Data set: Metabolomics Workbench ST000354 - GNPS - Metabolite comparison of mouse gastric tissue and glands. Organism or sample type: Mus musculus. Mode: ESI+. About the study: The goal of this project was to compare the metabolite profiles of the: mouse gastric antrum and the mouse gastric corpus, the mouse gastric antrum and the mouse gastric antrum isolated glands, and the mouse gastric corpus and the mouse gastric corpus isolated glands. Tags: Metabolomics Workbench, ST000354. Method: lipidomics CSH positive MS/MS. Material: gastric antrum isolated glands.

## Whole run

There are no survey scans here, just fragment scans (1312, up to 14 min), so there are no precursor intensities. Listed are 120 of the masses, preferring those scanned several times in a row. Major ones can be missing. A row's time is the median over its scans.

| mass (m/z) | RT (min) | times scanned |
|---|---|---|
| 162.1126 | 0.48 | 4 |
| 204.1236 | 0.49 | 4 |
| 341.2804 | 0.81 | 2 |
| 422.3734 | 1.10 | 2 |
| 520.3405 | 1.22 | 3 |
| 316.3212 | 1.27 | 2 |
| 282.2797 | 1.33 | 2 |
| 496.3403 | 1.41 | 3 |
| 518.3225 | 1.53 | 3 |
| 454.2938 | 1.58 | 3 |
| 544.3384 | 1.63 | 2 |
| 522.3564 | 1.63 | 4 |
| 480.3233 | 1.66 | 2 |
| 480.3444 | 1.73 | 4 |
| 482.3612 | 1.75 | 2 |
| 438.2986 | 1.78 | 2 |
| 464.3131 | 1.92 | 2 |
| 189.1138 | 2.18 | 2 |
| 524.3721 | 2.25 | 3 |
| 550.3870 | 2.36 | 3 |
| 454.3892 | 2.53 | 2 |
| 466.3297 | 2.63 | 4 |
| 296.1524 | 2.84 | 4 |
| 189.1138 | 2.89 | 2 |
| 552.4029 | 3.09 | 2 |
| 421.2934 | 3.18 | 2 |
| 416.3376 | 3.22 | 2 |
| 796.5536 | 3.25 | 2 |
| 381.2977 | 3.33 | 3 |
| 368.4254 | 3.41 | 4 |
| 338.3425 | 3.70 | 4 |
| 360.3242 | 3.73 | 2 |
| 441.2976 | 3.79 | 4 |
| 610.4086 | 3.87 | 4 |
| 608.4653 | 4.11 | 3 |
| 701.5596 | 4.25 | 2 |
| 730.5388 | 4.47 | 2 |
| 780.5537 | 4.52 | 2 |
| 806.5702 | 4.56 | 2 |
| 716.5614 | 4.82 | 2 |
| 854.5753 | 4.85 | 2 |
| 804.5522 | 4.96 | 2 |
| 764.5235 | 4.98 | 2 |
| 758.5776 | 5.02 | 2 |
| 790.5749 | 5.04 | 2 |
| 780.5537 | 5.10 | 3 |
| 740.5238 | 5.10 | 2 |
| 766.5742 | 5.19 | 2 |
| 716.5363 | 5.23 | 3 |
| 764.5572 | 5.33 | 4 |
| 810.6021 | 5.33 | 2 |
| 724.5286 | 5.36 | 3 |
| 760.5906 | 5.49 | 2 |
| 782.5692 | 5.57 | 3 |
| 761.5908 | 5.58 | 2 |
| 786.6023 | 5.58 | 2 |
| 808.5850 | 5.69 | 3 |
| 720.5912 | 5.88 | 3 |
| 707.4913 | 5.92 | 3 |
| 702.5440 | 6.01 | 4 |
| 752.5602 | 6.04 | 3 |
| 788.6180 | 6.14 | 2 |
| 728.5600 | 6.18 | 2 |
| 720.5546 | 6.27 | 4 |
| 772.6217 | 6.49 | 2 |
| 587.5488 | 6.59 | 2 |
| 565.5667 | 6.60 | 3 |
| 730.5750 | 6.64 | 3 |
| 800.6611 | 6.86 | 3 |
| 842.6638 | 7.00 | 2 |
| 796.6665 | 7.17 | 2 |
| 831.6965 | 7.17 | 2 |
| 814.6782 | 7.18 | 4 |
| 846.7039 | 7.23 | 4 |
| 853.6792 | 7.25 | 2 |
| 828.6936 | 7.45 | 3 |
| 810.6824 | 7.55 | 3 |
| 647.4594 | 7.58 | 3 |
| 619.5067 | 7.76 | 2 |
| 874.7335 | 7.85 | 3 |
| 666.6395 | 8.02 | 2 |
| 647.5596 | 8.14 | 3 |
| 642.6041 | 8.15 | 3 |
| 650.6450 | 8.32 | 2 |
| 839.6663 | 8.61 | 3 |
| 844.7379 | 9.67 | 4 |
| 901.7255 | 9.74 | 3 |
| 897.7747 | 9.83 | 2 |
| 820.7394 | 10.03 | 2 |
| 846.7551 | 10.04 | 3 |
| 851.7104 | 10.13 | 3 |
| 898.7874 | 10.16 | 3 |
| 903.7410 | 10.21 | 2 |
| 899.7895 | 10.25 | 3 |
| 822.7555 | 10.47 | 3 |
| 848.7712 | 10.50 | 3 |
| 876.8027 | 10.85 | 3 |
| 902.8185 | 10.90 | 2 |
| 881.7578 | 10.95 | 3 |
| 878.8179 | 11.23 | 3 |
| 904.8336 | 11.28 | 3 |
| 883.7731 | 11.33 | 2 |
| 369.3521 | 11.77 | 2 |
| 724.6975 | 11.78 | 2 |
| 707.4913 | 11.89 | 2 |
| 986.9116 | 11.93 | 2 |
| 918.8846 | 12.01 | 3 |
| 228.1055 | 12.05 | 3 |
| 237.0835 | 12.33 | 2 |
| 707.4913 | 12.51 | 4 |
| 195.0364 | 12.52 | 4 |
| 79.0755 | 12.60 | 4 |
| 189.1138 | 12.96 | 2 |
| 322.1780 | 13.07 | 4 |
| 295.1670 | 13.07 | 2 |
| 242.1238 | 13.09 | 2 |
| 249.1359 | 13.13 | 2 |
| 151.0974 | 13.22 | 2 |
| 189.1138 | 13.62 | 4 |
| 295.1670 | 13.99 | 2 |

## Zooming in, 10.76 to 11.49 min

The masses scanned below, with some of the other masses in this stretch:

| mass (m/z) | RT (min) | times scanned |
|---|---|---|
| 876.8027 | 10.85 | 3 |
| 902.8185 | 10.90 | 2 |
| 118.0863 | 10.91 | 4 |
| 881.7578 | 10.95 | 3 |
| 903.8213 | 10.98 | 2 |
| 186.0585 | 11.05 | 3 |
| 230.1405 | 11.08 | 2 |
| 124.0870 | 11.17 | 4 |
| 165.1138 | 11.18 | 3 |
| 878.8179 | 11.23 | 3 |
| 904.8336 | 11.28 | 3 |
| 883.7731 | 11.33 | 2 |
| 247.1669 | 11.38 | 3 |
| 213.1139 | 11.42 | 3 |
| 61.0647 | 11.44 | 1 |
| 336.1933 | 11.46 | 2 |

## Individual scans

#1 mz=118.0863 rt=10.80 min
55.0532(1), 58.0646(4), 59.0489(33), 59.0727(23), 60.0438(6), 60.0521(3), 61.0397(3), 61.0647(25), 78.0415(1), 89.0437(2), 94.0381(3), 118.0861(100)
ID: Ion formula C5H12NO2+; adduct and structure open. Estimated probability 1.00.
Structure candidates for C5H12NO2 [M]+, most likely first:
  methoxycarbonyl(trimethyl)azanium, COC(=O)[N+](C)(C)C, p=0.25
  C[N+](C)(C)COC=O (in silico), p=0.04
  none of these, p=0.71
Peak assignments:
  58.0646 C3H8N+ (loss of C2H4O2)
  59.0489 C3H7O+ (loss of C2H5NO)
  60.0438 C2H6NO+ (loss of C3H6O)
  61.0647 C3H9O+ (loss of C2H3NO)
  118.0861 C5H12NO2+ precursor

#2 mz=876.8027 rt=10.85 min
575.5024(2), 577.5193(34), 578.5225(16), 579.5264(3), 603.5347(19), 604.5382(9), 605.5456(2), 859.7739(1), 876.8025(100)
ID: [M+NH4]+ of TG 52:2, C55H102O6 (rule-based lipid annotation).
Peak assignments:
  575.5024 C37H67O4+
  577.5193 C37H69O4+
  603.5347 C39H71O4+
  876.8025 C55H106NO6+ precursor

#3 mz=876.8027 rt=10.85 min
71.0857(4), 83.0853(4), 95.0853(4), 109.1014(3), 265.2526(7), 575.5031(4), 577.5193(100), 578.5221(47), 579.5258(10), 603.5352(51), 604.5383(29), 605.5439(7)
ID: [M+NH4]+ of TG 52:2, C55H102O6 (rule-based lipid annotation). Sum composition; the individual chains are not resolved.
Peak assignments:
  265.2526 C18H33O+
  575.5031 C37H67O4+
  577.5193 C37H69O4+
  603.5352 C39H71O4+

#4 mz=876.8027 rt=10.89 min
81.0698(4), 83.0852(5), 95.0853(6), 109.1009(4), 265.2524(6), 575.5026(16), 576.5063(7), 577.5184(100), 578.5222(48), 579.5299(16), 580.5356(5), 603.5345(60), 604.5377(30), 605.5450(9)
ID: Lipid: TG 52:2 (C55H102O6, [M+NH4]+).
Peak assignments:
  83.0852 C6H11+
  95.0853 C7H11+
  265.2524 C18H33O+
  575.5026 C37H67O4+
  577.5184 C37H69O4+
  603.5345 C39H71O4+

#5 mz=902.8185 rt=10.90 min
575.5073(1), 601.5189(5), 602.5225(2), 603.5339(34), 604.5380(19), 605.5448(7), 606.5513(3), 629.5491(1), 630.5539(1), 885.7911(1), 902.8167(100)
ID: [M+NH4]+ of TG 54:3, C57H104O6 (rule-based lipid annotation).
Peak assignments:
  601.5189 C39H69O4+
  603.5339 C39H71O4+
  902.8167 C57H108NO6+ precursor

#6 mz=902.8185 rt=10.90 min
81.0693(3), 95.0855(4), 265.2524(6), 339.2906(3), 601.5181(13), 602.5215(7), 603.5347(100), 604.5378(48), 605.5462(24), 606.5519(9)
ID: triacylglycerol; TG 54:3; C57H104O6; [M+NH4]+.
Peak assignments:
  95.0855 C7H11+
  265.2524 C18H33O+
  601.5181 C39H69O4+
  603.5347 C39H71O4+

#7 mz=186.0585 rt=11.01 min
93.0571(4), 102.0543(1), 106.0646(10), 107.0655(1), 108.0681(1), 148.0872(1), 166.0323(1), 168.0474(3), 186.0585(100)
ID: C8H12NO2S+; most likely C8H11NO2S as [M+H]+. No structure assigned. Estimated probability 0.79. Class: Pyridines and derivatives.
Peak assignments:
  93.0571 C6H7N+•
  102.0543 C4H8NO2+ (loss of C4H4S)
  106.0646 C7H8N+ (loss of CH4O2S)
  168.0474 C8H10NOS+ (loss of H2O)
  186.0585 C8H12NO2S+ precursor

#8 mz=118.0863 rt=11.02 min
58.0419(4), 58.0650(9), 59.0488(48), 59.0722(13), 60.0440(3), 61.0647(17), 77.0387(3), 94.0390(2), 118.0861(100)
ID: Ion formula C5H12NO2+; adduct and structure open. Estimated probability 1.00.
Structure candidates for C5H12NO2 [M]+, most likely first:
  methoxycarbonyl(trimethyl)azanium, COC(=O)[N+](C)(C)C, p=0.25
  C[N+](C)(C)COC=O (in silico), p=0.04
  none of these, p=0.71
Peak assignments:
  58.0650 C3H8N+ (loss of C2H4O2)
  59.0488 C3H7O+ (loss of C2H5NO)
  60.0440 C2H6NO+ (loss of C3H6O)
  61.0647 C3H9O+ (loss of C2H3NO)
  118.0861 C5H12NO2+ precursor

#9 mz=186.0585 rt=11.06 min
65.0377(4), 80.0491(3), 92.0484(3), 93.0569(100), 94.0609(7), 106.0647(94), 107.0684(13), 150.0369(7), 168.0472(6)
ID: C8H12NO2S+; most likely C8H11NO2S as [M+H]+. No structure assigned. Estimated probability 0.99. Class: Pyridines and derivatives.
Peak assignments:
  93.0569 C6H7N+•
  106.0647 C7H8N+ (loss of CH4O2S)
  150.0369 C8H8NS+ (loss of 2 H2O)
  168.0472 C8H10NOS+ (loss of H2O)

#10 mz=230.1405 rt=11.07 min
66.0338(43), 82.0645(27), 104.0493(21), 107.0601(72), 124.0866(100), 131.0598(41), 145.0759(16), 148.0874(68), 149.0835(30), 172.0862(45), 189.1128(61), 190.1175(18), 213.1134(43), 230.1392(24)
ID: Ion formula probably C12H16N5+. Estimated probability 0.54.
Peak assignments:
  66.0338 C4H4N+ (loss of C8H12N4)
  82.0645 C5H8N+ (loss of C7H8N4)
  104.0493 C7H6N+ (loss of C5H10N4)
  107.0601 C6H7N2+ (loss of C6H9N3)
  124.0866 C6H10N3+ (loss of C6H6N2)
  131.0598 C8H7N2+ (loss of C4H9N3)
  145.0759 C9H9N2+ (loss of C3H7N3)
  148.0874 C8H10N3+ (loss of C4H6N2)
  172.0862 C10H10N3+ (loss of C2H6N2)
  189.1128 C10H13N4+ (loss of C2H3N)
  213.1134 C12H13N4+ (loss of NH3)
  230.1392 C12H16N5+ precursor

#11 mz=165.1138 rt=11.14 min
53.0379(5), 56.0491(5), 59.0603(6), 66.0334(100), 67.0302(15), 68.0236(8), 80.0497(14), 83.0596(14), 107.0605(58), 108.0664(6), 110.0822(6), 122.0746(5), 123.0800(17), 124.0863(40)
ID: Ion formula C8H13N4+; adduct and structure open. Estimated probability 1.00.
Peak assignments:
  53.0379 C4H5+ (loss of C4H8N4)
  56.0491 C3H6N+ (loss of C5H7N3)
  59.0603 C2H7N2+ (loss of C6H6N2)
  66.0334 C4H4N+ (loss of C4H9N3)
  80.0497 C5H6N+ (loss of C3H7N3)
  83.0596 C4H7N2+ (loss of C4H6N2)
  107.0605 C6H7N2+ (loss of C2H6N2)
  124.0863 C6H10N3+ (loss of C2H3N)

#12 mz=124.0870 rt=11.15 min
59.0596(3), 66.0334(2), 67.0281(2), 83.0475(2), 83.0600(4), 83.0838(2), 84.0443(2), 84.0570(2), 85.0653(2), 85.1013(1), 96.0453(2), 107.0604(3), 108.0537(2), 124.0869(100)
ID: Ion formula C6H10N3+; adduct and structure open. Estimated probability 1.00.
Peak assignments:
  59.0596 C2H7N2+ (loss of C4H3N)
  66.0334 C4H4N+ (loss of C2H6N2)
  67.0281 C3H3N2+ (loss of C3H7N)
  83.0600 C4H7N2+ (loss of C2H3N)
  107.0604 C6H7N2+ (loss of NH3)
  124.0869 C6H10N3+ precursor

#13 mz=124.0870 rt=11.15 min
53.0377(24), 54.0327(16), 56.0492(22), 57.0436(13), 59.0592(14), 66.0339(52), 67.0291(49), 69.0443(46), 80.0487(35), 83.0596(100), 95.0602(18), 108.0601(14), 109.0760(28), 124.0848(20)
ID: Ion formula C6H10N3+; adduct and structure open. Estimated probability 1.00. Class: Diazines.
Peak assignments:
  53.0377 C4H5+ (loss of C2H5N3)
  56.0492 C3H6N+ (loss of C3H4N2)
  66.0339 C4H4N+ (loss of C2H6N2)
  67.0291 C3H3N2+ (loss of C3H7N)
  69.0443 C3H5N2+ (loss of C3H5N)
  80.0487 C5H6N+ (loss of CH4N2)
  83.0596 C4H7N2+ (loss of C2H3N)
  95.0602 C5H7N2+ (loss of CH3N)

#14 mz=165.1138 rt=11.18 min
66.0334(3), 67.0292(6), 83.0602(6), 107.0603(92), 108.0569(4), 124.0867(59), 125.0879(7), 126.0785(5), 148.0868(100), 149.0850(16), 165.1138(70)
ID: Ion formula C8H13N4+; adduct and structure open. Estimated probability 1.00.
Peak assignments:
  67.0292 C3H3N2+ (loss of C5H10N2)
  83.0602 C4H7N2+ (loss of C4H6N2)
  107.0603 C6H7N2+ (loss of C2H6N2)
  124.0867 C6H10N3+ (loss of C2H3N)
  148.0868 C8H10N3+ (loss of NH3)
  165.1138 C8H13N4+ precursor

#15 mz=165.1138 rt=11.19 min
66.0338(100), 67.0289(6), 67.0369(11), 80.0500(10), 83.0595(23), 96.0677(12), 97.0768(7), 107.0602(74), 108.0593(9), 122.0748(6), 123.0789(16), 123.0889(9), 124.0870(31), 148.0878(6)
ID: Ion formula C8H13N4+; adduct and structure open. Estimated probability 1.00.
Peak assignments:
  66.0338 C4H4N+ (loss of C4H9N3)
  67.0289 C3H3N2+ (loss of C5H10N2)
  80.0500 C5H6N+ (loss of C3H7N3)
  83.0595 C4H7N2+ (loss of C4H6N2)
  97.0768 C5H9N2+ (loss of C3H4N2)
  107.0602 C6H7N2+ (loss of C2H6N2)
  123.0789 C6H9N3+•
  124.0870 C6H10N3+ (loss of C2H3N)

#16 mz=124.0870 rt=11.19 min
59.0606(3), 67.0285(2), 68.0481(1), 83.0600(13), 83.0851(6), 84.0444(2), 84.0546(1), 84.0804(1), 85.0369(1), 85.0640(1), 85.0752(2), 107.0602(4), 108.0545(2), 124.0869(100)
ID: Ion formula C6H10N3+; adduct and structure open. Estimated probability 0.97.
Peak assignments:
  59.0606 C2H7N2+ (loss of C4H3N)
  67.0285 C3H3N2+ (loss of C3H7N)
  83.0600 C4H7N2+ (loss of C2H3N)
  84.0546 C3H6N3+ (loss of C3H4)
  84.0804 C5H10N+ (loss of CN2)
  85.0752 C4H9N2+ (loss of C2HN)
  107.0602 C6H7N2+ (loss of NH3)
  108.0545 C5H6N3+ (loss of CH4)
  124.0869 C6H10N3+ precursor

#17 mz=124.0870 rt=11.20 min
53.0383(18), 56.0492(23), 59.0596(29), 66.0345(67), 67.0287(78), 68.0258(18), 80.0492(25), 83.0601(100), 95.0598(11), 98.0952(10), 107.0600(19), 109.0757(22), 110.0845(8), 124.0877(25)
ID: Ion formula C6H10N3+; adduct and structure open. Estimated probability 1.00. Class: Diazines.
Peak assignments:
  53.0383 C4H5+ (loss of C2H5N3)
  56.0492 C3H6N+ (loss of C3H4N2)
  59.0596 C2H7N2+ (loss of C4H3N)
  66.0345 C4H4N+ (loss of C2H6N2)
  67.0287 C3H3N2+ (loss of C3H7N)
  80.0492 C5H6N+ (loss of CH4N2)
  83.0601 C4H7N2+ (loss of C2H3N)
  95.0598 C5H7N2+ (loss of CH3N)
  107.0600 C6H7N2+ (loss of NH3)
  124.0877 C6H10N3+ precursor

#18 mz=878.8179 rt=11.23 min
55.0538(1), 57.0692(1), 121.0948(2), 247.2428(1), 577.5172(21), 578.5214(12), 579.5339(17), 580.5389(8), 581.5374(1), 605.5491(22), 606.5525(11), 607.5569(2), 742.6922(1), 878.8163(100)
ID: triacylglycerol; TG 52:1; C55H104O6; [M+NH4]+.
Peak assignments:
  55.0538 C4H7+
  57.0692 C4H9+
  247.2428 C18H31+
  577.5172 C37H69O4+
  579.5339 C37H71O4+
  605.5491 C39H73O4+
  742.6922 C45H92NO6+ (loss of C10H16)
  878.8163 C55H108NO6+ precursor

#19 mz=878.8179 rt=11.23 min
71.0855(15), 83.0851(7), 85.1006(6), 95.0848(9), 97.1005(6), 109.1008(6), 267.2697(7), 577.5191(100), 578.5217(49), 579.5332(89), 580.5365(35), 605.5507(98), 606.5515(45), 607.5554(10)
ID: Lipid: TG 52:1 (C55H104O6, [M+NH4]+).
Peak assignments:
  71.0855 C5H11+
  83.0851 C6H11+
  85.1006 C6H13+
  95.0848 C7H11+
  97.1005 C7H13+
  109.1008 C8H13+
  577.5191 C37H69O4+
  579.5332 C37H71O4+
  605.5507 C39H73O4+

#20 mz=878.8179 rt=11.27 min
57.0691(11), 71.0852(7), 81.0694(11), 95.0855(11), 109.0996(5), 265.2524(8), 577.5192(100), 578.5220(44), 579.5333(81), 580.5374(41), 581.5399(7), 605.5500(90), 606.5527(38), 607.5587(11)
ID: Level 3: TG 52:1 | C55H104O6 | [M+NH4]+.
Peak assignments:
  57.0691 C4H9+
  71.0852 C5H11+
  81.0694 C6H9+
  95.0855 C7H11+
  265.2524 C18H33O+
  577.5192 C37H69O4+
  579.5333 C37H71O4+
  605.5500 C39H73O4+

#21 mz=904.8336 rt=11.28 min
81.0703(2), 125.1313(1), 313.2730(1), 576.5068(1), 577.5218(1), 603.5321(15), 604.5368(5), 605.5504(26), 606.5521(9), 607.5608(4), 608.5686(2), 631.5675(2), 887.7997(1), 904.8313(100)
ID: Level 3: TG 54:2 | C57H106O6 | [M+NH4]+.
Peak assignments:
  81.0703 C6H9+
  313.2730 C19H37O3+
  603.5321 C39H71O4+
  605.5504 C39H73O4+
  631.5675 C41H75O4+
  904.8313 C57H110NO6+ precursor

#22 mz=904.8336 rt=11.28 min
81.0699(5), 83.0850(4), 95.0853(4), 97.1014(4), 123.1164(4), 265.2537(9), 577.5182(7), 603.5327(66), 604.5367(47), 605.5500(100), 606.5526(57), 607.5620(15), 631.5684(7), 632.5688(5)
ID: [M+NH4]+ of TG 54:2, C57H106O6 (rule-based lipid annotation).
Peak assignments:
  81.0699 C6H9+
  95.0853 C7H11+
  97.1014 C7H13+
  123.1164 C9H15+
  577.5182 C37H69O4+
  603.5327 C39H71O4+
  605.5500 C39H73O4+

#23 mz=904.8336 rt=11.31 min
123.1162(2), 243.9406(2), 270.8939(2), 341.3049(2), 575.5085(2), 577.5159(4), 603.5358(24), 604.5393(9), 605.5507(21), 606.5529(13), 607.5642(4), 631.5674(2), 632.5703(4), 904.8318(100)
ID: triacylglycerol; TG 54:2; C57H106O6; [M+NH4]+.
Peak assignments:
  123.1162 C9H15+
  341.3049 C21H41O3+
  603.5358 C39H71O4+
  605.5507 C39H73O4+
  607.5642 C39H75O4+
  631.5674 C41H75O4+
  904.8318 C57H110NO6+ precursor

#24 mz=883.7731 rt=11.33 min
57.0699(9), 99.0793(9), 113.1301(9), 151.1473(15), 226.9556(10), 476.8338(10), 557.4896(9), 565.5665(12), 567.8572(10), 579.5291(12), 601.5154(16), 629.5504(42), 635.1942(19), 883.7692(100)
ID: Ion formula probably C55H104NaO6+.
Peak assignments:
  57.0699 C4H9+
  151.1473 C11H19+
  557.4896 C35H66NaO3+
  601.5154 C37H70NaO4+
  629.5504 C41H73O4+
  883.7692 C55H104NaO6+ precursor

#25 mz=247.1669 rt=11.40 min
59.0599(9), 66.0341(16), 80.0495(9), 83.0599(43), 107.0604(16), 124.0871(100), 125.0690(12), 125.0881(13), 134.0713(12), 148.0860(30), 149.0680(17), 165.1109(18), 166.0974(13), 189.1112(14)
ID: Ion formula probably C12H19N6+. Estimated probability 0.66.
Peak assignments:
  59.0599 C2H7N2+ (loss of C10H12N4)
  66.0341 C4H4N+ (loss of C8H15N5)
  80.0495 C5H6N+ (loss of C7H13N5)
  83.0599 C4H7N2+ (loss of C8H12N4)
  107.0604 C6H7N2+ (loss of C6H12N4)
  124.0871 C6H10N3+ (loss of C6H9N3)
  134.0713 C7H8N3+ (loss of C5H11N3)
  148.0860 C8H10N3+ (loss of C4H9N3)

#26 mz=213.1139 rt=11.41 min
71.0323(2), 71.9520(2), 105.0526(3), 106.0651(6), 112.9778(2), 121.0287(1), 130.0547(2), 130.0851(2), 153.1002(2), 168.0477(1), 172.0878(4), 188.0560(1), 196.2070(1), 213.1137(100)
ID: Ion formula probably C12H13N4+. A better scan would help confirm this.

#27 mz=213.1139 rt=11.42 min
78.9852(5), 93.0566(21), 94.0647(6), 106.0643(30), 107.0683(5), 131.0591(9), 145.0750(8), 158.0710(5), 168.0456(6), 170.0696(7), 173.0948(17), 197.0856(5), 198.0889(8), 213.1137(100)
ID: C12H13N4+; most likely C12H12N4 as [M+H]+. No structure assigned. Estimated probability 0.79.
Peak assignments:
  93.0566 C6H7N+•
  94.0647 C6H8N+ (loss of C6H5N3)
  106.0643 C7H8N+ (loss of C5H5N3)
  145.0750 C9H9N2+ (loss of C3H4N2)
  158.0710 C9H8N3+ (loss of C3H5N)
  173.0948 C10H11N3+•
  198.0889 C11H10N4+•
  213.1137 C12H13N4+ precursor

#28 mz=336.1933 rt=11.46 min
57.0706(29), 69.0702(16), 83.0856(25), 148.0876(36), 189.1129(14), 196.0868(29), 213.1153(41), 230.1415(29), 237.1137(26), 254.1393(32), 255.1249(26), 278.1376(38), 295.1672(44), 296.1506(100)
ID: By mass alone: 83.0856 C6H11+, 69.0702 C5H9+.

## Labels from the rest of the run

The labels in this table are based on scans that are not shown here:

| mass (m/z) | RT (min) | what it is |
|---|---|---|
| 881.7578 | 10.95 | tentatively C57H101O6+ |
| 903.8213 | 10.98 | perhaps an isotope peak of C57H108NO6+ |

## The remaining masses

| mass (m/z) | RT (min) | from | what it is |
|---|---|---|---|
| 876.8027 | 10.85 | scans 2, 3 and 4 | TG 52:2, C55H102O6 [M+NH4]+ |
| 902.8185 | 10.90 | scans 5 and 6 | TG 54:3, C57H104O6 [M+NH4]+ |
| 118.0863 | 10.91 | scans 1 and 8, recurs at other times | C5H12NO2+ (perhaps background, or a peak's tail) |
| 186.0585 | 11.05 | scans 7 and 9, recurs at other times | probably C8H11NO2S [M+H]+ (perhaps background, or a peak's tail) |
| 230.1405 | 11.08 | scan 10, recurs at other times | tentatively C12H16N5+ (perhaps background, or a peak's tail) |
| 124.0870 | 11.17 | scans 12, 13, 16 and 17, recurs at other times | C6H10N3+ (perhaps background, or a peak's tail) |
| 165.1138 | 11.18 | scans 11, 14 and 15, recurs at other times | C8H13N4+ (perhaps background, or a peak's tail) |
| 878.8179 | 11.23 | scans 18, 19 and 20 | TG 52:1, C55H104O6 [M+NH4]+ |
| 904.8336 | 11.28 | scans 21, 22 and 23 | TG 54:2, C57H106O6 [M+NH4]+ |
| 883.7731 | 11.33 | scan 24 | tentatively C55H104NaO6+ |
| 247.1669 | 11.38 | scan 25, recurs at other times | tentatively C12H19N6+ (perhaps background, or a peak's tail) |
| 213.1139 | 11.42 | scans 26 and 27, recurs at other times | probably C12H12N4 [M+H]+ (perhaps background, or a peak's tail) |
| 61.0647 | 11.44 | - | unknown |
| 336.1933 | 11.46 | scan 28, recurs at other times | unknown (perhaps background, or a peak's tail) |